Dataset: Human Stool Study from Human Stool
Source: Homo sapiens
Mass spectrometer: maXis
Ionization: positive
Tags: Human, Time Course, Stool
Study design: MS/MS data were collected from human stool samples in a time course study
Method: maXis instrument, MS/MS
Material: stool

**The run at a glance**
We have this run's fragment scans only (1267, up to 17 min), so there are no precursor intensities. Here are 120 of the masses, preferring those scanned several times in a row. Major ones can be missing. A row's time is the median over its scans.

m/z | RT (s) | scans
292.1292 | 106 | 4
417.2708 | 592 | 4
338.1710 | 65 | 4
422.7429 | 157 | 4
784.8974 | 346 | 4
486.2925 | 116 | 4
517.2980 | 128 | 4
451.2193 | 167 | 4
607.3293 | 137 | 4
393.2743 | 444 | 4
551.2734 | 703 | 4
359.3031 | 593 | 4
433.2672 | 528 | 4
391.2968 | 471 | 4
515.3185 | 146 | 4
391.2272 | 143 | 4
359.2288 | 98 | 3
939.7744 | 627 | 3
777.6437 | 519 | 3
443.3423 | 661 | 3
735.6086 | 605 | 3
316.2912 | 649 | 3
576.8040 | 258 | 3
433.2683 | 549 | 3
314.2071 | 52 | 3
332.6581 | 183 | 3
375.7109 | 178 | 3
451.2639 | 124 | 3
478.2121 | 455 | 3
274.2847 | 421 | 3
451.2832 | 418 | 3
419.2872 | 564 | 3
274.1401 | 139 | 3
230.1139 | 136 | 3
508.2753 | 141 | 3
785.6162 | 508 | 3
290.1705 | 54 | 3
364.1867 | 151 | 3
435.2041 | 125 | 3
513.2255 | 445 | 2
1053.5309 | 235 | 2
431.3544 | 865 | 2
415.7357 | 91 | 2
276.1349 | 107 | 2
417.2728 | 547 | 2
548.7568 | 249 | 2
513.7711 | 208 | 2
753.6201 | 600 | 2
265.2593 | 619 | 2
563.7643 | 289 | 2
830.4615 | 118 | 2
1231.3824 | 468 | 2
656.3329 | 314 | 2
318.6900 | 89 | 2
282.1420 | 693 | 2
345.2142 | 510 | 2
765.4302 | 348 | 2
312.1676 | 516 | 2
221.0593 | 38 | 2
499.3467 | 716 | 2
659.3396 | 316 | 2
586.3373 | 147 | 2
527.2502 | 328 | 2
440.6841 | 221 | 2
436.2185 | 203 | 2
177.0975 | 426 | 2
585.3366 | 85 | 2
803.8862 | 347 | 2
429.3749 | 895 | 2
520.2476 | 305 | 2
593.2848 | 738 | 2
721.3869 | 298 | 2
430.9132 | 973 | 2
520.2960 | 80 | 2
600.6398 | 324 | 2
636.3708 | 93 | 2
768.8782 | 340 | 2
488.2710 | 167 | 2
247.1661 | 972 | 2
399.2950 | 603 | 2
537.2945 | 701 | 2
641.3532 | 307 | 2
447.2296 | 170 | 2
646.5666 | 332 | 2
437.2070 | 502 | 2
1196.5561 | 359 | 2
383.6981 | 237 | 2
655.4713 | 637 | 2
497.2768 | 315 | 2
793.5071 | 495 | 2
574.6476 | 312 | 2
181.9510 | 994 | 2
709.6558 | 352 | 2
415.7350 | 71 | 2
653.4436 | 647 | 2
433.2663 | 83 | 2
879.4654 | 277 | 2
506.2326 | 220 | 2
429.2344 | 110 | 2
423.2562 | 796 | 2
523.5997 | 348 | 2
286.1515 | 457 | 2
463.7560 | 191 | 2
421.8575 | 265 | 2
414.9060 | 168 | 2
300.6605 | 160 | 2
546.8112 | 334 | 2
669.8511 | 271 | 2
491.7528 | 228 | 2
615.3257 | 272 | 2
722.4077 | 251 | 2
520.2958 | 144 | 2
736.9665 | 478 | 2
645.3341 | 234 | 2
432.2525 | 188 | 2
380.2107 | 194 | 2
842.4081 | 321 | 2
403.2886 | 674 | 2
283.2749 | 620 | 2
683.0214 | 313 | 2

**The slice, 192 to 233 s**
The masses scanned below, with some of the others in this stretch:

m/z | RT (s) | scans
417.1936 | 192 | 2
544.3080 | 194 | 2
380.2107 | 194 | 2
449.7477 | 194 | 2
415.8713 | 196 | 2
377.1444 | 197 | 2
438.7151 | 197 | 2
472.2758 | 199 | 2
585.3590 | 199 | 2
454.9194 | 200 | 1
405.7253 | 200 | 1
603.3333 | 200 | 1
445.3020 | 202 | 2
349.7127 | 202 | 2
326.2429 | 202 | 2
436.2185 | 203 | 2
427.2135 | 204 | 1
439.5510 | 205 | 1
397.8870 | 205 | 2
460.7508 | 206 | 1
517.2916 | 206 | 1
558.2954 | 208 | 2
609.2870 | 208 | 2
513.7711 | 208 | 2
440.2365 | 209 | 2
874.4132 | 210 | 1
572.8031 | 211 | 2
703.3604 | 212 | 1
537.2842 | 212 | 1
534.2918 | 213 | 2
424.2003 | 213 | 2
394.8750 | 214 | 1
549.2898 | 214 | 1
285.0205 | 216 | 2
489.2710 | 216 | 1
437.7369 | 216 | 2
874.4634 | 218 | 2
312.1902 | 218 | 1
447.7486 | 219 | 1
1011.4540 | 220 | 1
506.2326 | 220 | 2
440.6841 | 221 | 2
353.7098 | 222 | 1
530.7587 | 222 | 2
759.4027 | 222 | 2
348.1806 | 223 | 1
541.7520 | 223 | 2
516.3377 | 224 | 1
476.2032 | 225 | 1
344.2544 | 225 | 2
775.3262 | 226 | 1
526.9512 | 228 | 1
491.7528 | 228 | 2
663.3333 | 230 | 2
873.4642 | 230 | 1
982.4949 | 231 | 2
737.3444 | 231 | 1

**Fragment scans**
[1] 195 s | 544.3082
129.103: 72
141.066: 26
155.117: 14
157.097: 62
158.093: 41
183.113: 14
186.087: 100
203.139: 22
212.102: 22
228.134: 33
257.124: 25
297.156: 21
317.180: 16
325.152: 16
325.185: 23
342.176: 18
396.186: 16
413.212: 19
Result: Formula C23H41N7O8 ([M+H]+), rings plus double bonds: 7. No structure assigned.
Peak formulas, by exact mass: 141.066 C6H9N2O2+; 155.117 C8H15N2O+; 157.097 C7H13N2O2+; 158.093 C6H12N3O2+; 183.113 C9H15N2O2+; 186.087 C7H12N3O3+; 203.139 C9H19N2O3+; 228.134 C10H18N3O3+; 325.152 C14H21N4O5+

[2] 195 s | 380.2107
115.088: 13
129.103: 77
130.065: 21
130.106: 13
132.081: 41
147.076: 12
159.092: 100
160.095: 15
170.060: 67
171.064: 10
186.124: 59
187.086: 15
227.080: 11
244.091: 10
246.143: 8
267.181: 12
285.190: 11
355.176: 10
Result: Low-mass fragments fit 115.088 C5H11N2O+.

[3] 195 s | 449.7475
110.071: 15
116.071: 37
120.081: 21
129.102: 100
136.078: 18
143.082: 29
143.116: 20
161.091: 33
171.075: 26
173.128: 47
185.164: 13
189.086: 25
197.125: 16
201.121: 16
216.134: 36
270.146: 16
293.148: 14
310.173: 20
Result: Low-mass fragments fit 116.071 C5H10NO2+.

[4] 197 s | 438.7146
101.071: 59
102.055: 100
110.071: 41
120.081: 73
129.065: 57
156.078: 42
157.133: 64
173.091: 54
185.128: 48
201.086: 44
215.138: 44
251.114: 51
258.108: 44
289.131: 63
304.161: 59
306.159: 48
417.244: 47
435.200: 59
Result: Low-mass fragments fit 102.055 C4H8NO2+, 101.071 C4H9N2O+.

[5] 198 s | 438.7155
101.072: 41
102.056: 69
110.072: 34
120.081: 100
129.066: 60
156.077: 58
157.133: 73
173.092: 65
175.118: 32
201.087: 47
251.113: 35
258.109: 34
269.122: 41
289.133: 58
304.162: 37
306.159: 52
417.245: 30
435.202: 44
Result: Low-mass fragments fit 102.056 C4H8NO2+, 101.072 C4H9N2O+.

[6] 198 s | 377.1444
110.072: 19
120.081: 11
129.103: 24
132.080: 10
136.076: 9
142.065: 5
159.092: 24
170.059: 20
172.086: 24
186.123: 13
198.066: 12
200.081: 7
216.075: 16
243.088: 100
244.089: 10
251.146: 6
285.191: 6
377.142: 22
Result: [M+H]+ of C17H20N4O6, probably Riboflavin, Cc1cc2nc3c(=O)[nH]c(=O)nc-3n(CC(O)C(O)C(O)CO)c2cc1C. (p = 0.75). Class: Pteridines and derivatives.
Possible structures for C17H20N4O6 [M+H]+ (probability): Riboflavin, Cc1cc2nc3c(=O)[nH]c(=O)nc-3n(CC(O)C(O)C(O)CO)c2cc1C: 0.75; Cc1cc2nc(-c3nnco3)c(=O)n(CC(O)C(O)C(O)CO)c2cc1C: 0.07; Cc1cc2nc3[nH]c(=O)n(CC(O)C(O)C(O)CO)c(=O)c3nc2cc1C: 0.04; Cc1cccc2c1nc1c(=O)n(C)c(=O)nc-1n2CC(O)C(O)C(O)CO: 0.04; other: 0.10
Peak formulas, by exact mass: 110.072 C5H8N3+; 132.080 C9H10N+; 136.076 C8H10NO+; 142.065 C10H8N+; 159.092 C10H11N2+; 170.059 C11H8NO+; 172.086 C10H10N3+; 186.123 C8H16N3O2+; 198.066 C11H8N3O+; 200.081 C11H10N3O+; 216.075 C11H10N3O2+; 377.142 C17H21N4O6+ (precursor)

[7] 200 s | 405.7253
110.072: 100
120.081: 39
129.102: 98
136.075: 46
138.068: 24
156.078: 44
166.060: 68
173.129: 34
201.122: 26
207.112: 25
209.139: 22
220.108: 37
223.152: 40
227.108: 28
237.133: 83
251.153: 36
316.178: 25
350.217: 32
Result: No confident match or formula.

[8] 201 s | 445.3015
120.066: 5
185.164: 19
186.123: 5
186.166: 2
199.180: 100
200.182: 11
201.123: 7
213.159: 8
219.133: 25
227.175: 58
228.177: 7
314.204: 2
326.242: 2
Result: C21H41N4O6+; most likely C21H40N4O6 as [M+H]+. No structure assigned. (p = 0.99).
Peak formulas, by exact mass: 185.164 C10H21N2O+; 186.123 C8H16N3O2+; 199.180 C11H23N2O+; 201.123 C9H17N2O3+; 213.159 C11H21N2O2+; 219.133 C9H19N2O4+; 227.175 C12H23N2O2+

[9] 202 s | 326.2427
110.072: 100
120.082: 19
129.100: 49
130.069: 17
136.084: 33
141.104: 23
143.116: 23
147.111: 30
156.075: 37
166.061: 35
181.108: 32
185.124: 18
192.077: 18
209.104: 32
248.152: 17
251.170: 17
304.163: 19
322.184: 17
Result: Low-mass fragments fit 147.111 C6H15N2O2+, 141.104 C7H13N2O+.

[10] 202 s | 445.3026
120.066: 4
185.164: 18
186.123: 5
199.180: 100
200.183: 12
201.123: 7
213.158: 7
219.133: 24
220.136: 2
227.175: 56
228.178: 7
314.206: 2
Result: C21H41N4O6+; most likely C21H40N4O6 as [M+H]+. No structure assigned. (p = 0.99).
Peak formulas, by exact mass: 185.164 C10H21N2O+; 186.123 C8H16N3O2+; 199.180 C11H23N2O+; 201.123 C9H17N2O3+; 213.158 C11H21N2O2+; 219.133 C9H19N2O4+; 227.175 C12H23N2O2+

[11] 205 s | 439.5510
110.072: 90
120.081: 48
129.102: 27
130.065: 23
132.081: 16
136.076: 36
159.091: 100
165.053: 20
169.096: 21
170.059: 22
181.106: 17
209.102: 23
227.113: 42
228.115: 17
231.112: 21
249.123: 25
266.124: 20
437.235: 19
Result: Unknown.

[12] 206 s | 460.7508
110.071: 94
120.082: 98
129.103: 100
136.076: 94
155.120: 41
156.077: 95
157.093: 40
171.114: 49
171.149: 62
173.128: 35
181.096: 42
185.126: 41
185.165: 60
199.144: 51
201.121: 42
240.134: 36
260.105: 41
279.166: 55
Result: Low-mass fragments fit 155.120 C8H15N2O+.

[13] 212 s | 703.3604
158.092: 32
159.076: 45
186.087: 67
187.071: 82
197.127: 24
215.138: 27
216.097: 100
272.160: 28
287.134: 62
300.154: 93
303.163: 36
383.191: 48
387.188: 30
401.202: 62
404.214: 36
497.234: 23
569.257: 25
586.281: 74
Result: C29H51N8O12+; most likely C29H50N8O12 as [M+H]+. No structure assigned. (p = 0.95). Class: Carboxylic acids and derivatives.
Peak formulas, by exact mass: 158.092 C6H12N3O2+; 159.076 C6H11N2O3+; 186.087 C7H12N3O3+

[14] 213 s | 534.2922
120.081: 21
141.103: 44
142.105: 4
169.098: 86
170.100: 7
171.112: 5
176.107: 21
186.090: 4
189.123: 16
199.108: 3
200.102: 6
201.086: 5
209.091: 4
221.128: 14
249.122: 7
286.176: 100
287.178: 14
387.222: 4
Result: Unknown.

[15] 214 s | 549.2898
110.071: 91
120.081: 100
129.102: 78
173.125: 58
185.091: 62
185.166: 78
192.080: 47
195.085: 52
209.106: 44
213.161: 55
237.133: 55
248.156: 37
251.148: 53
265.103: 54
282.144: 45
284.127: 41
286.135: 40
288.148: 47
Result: Formula candidates: C31H41N4O3S+, score 0.11; C27H41N4O8+, score 0.09.

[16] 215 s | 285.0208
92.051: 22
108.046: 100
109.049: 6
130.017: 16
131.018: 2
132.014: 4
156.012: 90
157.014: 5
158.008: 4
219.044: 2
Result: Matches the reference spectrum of Sulfachloropyridazine. Formula C10H9ClN4O2S, ion [M+H]+, structure Nc1ccc(S(=O)(=O)Nc2ccc(Cl)nn2)cc1. Compound class: Benzenoids > Benzene and substituted derivatives.
Peak formulas, by exact mass: 92.051 C6H6N+ (piece *c1ccc(N)cc1); 108.046 C6H6NO+; 130.017 C4H5ClN3+ (piece *Nc1ccc(Cl)nn1); 156.012 C6H6NO2S+ (piece *S(=O)(=O)c1ccc(N)cc1)

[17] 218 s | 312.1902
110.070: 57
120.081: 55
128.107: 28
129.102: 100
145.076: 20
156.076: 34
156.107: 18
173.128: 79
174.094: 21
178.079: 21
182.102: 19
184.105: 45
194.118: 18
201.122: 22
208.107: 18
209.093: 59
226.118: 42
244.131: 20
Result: Formula candidates: C15H26N3O4+, score 0.20.

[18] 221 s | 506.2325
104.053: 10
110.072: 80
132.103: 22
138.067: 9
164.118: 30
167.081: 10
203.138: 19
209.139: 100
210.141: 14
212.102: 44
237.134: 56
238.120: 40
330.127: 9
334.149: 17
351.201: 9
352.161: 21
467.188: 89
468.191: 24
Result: Formula candidates: C21H36N3O11+, score 0.09.

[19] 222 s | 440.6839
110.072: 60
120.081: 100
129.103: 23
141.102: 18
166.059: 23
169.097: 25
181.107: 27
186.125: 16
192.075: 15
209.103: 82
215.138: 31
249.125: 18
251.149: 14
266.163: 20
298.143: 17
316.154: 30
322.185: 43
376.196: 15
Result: Unknown.

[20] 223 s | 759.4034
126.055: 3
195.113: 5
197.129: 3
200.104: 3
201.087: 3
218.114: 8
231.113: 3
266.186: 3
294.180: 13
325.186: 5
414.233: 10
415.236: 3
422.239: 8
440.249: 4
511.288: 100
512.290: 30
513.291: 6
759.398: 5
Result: Formula candidates: C40H59N2O12+, score 0.12; C35H59N4O14+, score 0.12.

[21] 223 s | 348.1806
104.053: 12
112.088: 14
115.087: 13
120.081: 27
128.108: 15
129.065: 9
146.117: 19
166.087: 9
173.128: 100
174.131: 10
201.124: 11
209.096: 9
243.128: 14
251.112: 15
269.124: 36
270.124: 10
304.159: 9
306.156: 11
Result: Low-mass fragments fit 115.087 C5H11N2O+.

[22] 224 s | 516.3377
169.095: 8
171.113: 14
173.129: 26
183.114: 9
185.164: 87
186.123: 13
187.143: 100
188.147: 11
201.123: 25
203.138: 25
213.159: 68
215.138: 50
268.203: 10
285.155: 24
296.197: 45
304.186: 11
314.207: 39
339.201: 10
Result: C24H46N5O7+; most likely C24H45N5O7 as [M+H]+. No structure assigned. (p = 0.95).
Peak formulas, by exact mass: 171.113 C8H15N2O2+; 173.129 C8H17N2O2+; 183.114 C9H15N2O2+; 185.164 C10H21N2O+; 186.123 C8H16N3O2+; 187.143 C9H19N2O2+; 201.123 C9H17N2O3+; 203.138 C9H19N2O3+; 213.159 C11H21N2O2+; 215.138 C10H19N2O3+; 268.203 C14H26N3O2+; 285.155 C12H21N4O4+; 296.197 C15H26N3O3+; 304.186 C13H26N3O5+; 314.207 C15H28N3O4+; 339.201 C16H27N4O4+

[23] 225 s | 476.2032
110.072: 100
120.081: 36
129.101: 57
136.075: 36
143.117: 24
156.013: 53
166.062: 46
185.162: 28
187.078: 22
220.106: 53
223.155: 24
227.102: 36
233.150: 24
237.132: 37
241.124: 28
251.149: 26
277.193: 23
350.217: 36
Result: Tentative composition C23H30N3O8+. Another ion of the same compound would help confirm this. (p = 0.54).
Peak formulas, by exact mass: 110.072 C5H8N3+; 136.075 C8H10NO+; 143.117 C7H15N2O+; 156.013 C2H6NO7+; 166.062 C7H8N3O2+; 220.106 C11H14N3O2+; 223.155 C10H23O5+; 227.102 C10H15N2O4+; 233.150 C10H21N2O4+; 237.132 C10H21O6+; 241.124 C16H17O2+; 251.149 C11H23O6+

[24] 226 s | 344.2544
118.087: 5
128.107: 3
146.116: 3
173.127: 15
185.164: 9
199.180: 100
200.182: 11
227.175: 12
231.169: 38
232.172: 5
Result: C17H34N3O4+; most likely C17H33N3O4 as [M+H]+. No structure assigned. (p = 1.00).
Possible structures for C17H33N3O4 [M+H]+ (probability): Leu-Leu-Val, CC(C)CC(N)C(=O)NC(CC(C)C)C(=O)NC(C(=O)O)C(C)C: 0.08; Ile-Leu-Val, CCC(C)C(N)C(=O)NC(CC(C)C)C(=O)NC(C(=O)O)C(C)C: 0.03; other: 0.89
Peak formulas, by exact mass: 118.087 C5H12NO2+; 173.127 C8H17N2O2+; 185.164 C10H21N2O+; 199.180 C11H23N2O+; 227.175 C12H23N2O2+; 231.169 C11H23N2O3+

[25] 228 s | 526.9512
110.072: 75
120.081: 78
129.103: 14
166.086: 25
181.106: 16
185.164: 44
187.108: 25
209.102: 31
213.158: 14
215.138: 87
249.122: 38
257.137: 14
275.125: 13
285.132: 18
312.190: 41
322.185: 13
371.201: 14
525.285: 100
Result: Unassigned.

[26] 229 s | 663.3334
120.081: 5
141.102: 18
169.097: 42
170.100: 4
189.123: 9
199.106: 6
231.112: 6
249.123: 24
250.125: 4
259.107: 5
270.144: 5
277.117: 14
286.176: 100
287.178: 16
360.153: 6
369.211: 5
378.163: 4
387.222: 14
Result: C31H47N6O10+; most likely C31H46N6O10 as [M+H]+. No structure assigned. (p = 0.92). Class: Polypeptides.
Possible structures for C31H46N6O10 [M+H]+ (probability): CC(NC(=O)C1CCCN1C(=O)C(NC(=O)C(Cc1ccccc1)NC(=O)C(N)CCC(=O)O)C(C)O)C(=O)NC(C(=O)O)C(C)C (in silico): 0.19; other: 0.81
Peak formulas, by exact mass: 141.102 C7H13N2O+; 169.097 C8H13N2O2+; 189.123 C8H17N2O3+; 231.112 C13H15N2O2+; 249.123 C13H17N2O3+; 286.176 C13H24N3O4+

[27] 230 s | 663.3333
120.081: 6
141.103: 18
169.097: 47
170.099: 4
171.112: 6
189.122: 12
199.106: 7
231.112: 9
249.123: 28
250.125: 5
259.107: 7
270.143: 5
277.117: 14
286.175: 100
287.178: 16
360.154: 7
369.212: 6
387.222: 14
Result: C31H47N6O10+; most likely C31H46N6O10 as [M+H]+. No structure assigned. (p = 0.92).
Possible structures for C31H46N6O10 [M+H]+ (probability): CC(NC(=O)C1CCCN1C(=O)C(NC(=O)C(Cc1ccccc1)NC(=O)C(N)CCC(=O)O)C(C)O)C(=O)NC(C(=O)O)C(C)C (in silico): 0.19; other: 0.81
Peak formulas, by exact mass: 141.103 C7H13N2O+; 169.097 C8H13N2O2+; 171.112 C8H15N2O2+; 189.122 C8H17N2O3+; 231.112 C13H15N2O2+; 249.123 C13H17N2O3+; 259.107 C14H15N2O3+

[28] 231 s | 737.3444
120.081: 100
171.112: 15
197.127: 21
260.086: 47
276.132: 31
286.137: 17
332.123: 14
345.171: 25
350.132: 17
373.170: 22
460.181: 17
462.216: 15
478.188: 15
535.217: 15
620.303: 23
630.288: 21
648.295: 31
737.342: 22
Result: Formula candidates: C43H49N2O9+, score 0.17; C36H54N2O12P+, score 0.08.

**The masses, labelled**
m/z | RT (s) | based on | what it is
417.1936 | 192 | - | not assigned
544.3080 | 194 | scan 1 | probably C23H41N7O8 [M+H]+
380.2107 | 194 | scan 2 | not assigned
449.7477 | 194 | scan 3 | not assigned
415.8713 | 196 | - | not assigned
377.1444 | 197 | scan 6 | likely Riboflavin, C17H20N4O6 [M+H]+
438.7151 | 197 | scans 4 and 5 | not assigned
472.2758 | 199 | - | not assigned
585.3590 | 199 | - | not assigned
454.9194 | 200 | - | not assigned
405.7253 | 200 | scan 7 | not assigned
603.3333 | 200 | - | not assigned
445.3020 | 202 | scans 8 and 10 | probably C21H40N4O6 [M+H]+
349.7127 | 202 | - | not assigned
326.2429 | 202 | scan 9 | not assigned
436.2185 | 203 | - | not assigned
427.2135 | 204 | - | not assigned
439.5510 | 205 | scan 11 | not assigned
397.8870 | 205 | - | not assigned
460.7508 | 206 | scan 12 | not assigned
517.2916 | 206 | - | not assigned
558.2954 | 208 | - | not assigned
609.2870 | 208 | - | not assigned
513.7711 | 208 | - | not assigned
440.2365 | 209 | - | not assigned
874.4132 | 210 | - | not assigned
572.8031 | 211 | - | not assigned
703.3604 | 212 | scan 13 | probably C29H50N8O12 [M+H]+
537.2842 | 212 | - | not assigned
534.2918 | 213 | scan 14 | not assigned
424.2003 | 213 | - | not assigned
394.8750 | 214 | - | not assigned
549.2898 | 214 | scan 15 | not assigned
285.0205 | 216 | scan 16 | putatively Sulfachloropyridazine, C10H9ClN4O2S [M+H]+, often an added standard
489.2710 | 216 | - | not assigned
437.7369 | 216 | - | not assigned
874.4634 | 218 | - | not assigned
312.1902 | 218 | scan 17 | not assigned
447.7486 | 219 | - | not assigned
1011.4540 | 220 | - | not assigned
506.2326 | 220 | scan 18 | not assigned
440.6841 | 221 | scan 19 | not assigned
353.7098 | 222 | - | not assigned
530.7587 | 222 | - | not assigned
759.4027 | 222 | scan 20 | not assigned
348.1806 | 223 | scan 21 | not assigned
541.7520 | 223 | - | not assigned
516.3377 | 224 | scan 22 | probably C24H45N5O7 [M+H]+
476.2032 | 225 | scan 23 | tentatively C23H30N3O8+
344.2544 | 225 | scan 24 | probably C17H33N3O4 [M+H]+
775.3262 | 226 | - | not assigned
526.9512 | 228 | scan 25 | not assigned
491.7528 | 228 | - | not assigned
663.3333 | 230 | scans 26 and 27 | probably C31H46N6O10 [M+H]+
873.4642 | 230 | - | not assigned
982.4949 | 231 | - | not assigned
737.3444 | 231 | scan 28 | not assigned